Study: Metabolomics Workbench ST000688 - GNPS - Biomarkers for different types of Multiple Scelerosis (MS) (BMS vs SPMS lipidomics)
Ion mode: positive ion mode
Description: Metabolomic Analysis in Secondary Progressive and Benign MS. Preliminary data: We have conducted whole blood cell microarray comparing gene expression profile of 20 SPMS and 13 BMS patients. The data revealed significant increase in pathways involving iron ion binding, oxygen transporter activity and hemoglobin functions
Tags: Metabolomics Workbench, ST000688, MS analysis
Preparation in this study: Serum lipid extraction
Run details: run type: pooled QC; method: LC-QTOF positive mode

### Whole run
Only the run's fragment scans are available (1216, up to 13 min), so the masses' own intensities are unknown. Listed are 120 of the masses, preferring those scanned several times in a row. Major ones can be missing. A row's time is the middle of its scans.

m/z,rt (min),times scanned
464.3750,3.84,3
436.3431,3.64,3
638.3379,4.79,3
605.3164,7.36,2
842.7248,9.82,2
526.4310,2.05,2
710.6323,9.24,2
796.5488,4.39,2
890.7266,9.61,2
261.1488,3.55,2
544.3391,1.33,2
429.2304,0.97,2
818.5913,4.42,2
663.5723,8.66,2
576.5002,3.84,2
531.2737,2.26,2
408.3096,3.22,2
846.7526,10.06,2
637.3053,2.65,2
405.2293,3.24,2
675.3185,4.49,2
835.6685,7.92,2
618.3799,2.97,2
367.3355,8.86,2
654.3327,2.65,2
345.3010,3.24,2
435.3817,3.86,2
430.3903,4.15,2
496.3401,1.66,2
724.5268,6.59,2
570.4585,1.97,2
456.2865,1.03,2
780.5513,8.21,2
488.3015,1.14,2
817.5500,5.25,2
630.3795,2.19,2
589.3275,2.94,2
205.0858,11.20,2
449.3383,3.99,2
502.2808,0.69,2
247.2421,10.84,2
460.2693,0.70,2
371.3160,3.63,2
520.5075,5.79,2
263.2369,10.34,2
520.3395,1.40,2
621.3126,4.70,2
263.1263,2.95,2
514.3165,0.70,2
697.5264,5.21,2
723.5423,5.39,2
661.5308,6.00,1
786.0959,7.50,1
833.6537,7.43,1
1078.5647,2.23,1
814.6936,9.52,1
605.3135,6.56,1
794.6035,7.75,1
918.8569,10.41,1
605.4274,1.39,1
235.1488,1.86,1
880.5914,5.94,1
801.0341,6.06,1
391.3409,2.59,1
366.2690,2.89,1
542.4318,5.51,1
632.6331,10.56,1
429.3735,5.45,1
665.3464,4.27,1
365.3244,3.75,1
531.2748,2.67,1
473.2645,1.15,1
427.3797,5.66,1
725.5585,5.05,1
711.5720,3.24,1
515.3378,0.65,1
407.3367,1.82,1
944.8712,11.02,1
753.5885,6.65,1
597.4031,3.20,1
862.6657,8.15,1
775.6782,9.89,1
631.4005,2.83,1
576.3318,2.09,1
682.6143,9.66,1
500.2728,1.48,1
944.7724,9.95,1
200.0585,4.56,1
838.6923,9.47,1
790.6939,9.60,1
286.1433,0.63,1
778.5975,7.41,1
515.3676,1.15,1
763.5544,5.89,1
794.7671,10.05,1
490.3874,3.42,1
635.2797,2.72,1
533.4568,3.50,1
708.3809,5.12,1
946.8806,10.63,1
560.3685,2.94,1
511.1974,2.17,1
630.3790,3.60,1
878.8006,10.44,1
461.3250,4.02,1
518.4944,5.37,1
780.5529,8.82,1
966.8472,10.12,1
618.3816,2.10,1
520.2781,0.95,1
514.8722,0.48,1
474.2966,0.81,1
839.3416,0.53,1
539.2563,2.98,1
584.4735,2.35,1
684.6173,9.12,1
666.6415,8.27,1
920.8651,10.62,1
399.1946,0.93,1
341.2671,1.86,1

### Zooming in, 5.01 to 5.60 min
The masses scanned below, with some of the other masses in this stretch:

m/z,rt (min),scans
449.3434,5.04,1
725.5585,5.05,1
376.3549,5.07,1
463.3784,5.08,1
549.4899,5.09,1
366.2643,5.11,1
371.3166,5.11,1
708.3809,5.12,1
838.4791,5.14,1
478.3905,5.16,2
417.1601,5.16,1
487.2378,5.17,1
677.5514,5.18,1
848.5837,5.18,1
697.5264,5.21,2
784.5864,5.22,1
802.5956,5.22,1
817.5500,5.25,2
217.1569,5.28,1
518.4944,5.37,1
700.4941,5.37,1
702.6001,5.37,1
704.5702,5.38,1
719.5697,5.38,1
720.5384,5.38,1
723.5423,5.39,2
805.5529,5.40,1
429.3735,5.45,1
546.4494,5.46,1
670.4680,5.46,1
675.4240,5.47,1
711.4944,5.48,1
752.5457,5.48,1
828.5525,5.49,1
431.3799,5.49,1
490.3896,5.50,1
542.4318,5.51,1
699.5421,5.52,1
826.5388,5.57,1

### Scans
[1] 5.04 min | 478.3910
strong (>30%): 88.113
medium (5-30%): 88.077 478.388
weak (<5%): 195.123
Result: Best ion formula, uncertain: C29H52NO4+. Likely class: Steroids and steroid derivatives.
Peak assignments: 88.077: C4H10NO+; 88.113: C5H14N+; 478.388: C29H52NO4+ precursor

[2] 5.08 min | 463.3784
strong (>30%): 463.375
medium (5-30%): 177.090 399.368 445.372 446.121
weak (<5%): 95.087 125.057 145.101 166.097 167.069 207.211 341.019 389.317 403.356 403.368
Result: Best ion formula, uncertain: C29H51O4+.

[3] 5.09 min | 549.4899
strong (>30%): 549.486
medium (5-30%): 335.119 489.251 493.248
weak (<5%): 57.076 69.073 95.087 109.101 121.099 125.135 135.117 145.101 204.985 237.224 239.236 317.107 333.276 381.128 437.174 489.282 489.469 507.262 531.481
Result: Best ion formula, uncertain: C35H65O4+.

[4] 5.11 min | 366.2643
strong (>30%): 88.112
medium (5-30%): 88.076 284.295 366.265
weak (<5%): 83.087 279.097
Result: Best ion formula, uncertain: C21H36NO4+. A better scan would help confirm this.
Peak assignments: 88.076: C4H10NO+; 88.112: C5H14N+; 366.265: C21H36NO4+ precursor

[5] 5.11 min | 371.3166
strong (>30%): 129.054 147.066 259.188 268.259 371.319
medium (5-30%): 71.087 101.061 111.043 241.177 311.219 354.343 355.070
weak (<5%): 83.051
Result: By mass alone: 101.061 C5H9O2+, 71.087 C5H11+.

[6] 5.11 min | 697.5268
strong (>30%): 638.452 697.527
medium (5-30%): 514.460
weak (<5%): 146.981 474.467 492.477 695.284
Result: [M+Na]+ of SM 32:1;O2, C37H75N2O6P.
Peak assignments: 638.452: C34H66NNaO6P+ loss of C3H9N; 697.527: C37H75N2NaO6P+ precursor

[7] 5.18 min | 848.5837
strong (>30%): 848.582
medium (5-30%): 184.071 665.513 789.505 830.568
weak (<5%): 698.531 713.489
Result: Probably PC 38:4;O, C46H84NO9P, as [M+Na]+.
Peak assignments: 789.505: C43H75NaO9P+ loss of C3H9N; 830.568: C46H82NNaO8P+ loss of H2O; 848.582: C46H84NNaO9P+ precursor

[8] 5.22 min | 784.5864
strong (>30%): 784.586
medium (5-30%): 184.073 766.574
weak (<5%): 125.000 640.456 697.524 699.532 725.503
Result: Probably PC 36:3, C44H82NO8P, as [M+H]+.
Peak assignments: 184.073: C5H15NO4P+; 699.532: C40H76O7P+ loss of C4H7NO; 766.574: C44H81NO7P+ loss of H2O; 784.586: C44H83NO8P+ precursor

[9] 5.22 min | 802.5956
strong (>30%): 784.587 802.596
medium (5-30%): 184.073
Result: A weak lead: PC 36:2;O, C44H84NO9P, [M+H]+.
Peak assignments: 184.073: C5H15NO4P+; 784.587: C44H83NO8P+ loss of H2O; 802.596: C44H85NO9P+ precursor

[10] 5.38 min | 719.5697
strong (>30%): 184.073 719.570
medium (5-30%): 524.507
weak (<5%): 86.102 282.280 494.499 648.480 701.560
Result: C39H80N2O7P+; most likely C39H79N2O7P as [M+H]+. No structure assigned.
Peak assignments: 184.073: C5H15NO4P+; 282.280: C18H36NO+; 701.560: C39H78N2O6P+ loss of H2O; 719.570: C39H80N2O7P+ precursor

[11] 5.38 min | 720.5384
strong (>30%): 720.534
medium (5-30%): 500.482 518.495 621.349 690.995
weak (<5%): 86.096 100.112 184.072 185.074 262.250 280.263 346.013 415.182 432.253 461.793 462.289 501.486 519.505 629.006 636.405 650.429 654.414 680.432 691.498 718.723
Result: By mass alone: 100.112 C6H14N+, 86.096 C5H12N+.

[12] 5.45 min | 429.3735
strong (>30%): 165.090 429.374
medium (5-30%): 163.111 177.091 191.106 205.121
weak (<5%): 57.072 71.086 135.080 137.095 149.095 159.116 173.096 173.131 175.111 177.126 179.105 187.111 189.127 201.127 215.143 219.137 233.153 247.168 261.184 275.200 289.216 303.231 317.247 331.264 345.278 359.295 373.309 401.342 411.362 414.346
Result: Composition C29H49O2+; not identified further. Likely class: Prenol lipids.
Peak assignments: 137.095: C9H13O+; 149.095: C10H13O+; 163.111: C11H15O+; 165.090: C10H13O2+; 175.111: C12H15O+; 177.091: C11H13O2+; 191.106: C12H15O2+; 201.127: C14H17O+; 205.121: C13H17O2+; 219.137: C14H19O2+; 233.153: C15H21O2+; 289.216: C19H29O2+; 303.231: C20H31O2+; 401.342: C27H45O2+ loss of C2H4; 411.362: C29H47O+ loss of H2O; 429.374: C29H49O2+ precursor

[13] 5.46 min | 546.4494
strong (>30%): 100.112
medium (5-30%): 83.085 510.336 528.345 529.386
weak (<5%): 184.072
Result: By mass alone: 100.112 C6H14N+, 83.085 C6H11+.

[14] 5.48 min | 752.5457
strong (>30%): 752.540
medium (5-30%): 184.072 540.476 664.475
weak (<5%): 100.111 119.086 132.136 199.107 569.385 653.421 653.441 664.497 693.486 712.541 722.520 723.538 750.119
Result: By mass alone: 119.086 C9H11+, 100.111 C6H14N+.

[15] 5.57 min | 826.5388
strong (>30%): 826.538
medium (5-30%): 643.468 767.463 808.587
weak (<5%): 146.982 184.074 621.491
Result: C46H78NNaO8P+; most likely C46H78NO8P as [M+Na]+. No structure assigned. Likely class: Glycerophospholipids.
Peak assignments: 146.982: C2H5NaO4P+; 767.463: C43H69NaO8P+ loss of C3H9N; 826.538: C46H78NNaO8P+ precursor

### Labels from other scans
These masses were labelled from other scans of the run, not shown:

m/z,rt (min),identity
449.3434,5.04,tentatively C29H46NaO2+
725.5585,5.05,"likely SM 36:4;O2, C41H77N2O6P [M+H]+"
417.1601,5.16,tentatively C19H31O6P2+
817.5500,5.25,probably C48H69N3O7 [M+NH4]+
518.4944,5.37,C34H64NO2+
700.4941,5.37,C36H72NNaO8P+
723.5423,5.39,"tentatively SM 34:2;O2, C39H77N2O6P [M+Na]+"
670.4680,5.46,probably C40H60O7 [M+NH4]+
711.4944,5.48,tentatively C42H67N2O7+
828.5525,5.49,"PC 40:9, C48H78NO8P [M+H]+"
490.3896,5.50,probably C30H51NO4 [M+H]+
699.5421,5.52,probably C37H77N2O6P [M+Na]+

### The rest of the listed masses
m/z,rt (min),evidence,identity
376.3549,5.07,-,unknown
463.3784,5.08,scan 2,tentatively C29H51O4+
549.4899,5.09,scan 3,tentatively C35H65O4+
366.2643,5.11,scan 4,tentatively C21H36NO4+
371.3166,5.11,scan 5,unknown
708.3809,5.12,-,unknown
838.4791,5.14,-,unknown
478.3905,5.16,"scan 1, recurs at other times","tentatively C29H52NO4+ (perhaps background, or a peak's tail)"
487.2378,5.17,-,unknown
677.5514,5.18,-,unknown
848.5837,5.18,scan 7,"likely PC 38:4;O, C46H84NO9P [M+Na]+"
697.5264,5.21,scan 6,"SM 32:1;O2, C37H75N2O6P [M+Na]+"
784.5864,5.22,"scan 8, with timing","likely PC 36:3, C44H82NO8P [M+H]+, though it may just be [M+H-H2O]+ of the molecule that gives 802.5956 (tentatively PC 36:2;O)"
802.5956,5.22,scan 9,"tentatively PC 36:2;O, C44H84NO9P [M+H]+"
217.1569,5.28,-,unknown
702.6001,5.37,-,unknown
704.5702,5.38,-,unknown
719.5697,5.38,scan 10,probably C39H79N2O7P [M+H]+
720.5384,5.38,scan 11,unknown
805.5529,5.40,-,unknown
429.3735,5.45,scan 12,C29H49O2+
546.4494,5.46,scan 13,unknown
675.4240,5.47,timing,probably [M+Na]+ of the molecule that gives 670.4680 (C40H60O7)
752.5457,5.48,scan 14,unknown
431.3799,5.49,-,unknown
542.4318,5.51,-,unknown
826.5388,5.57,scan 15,probably C46H78NO8P [M+Na]+

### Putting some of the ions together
- At 5.46 min, 2 masses probably come from one molecule, C40H60O7: 670.4680 [M+NH4]+ and 675.4240 [M+Na]+.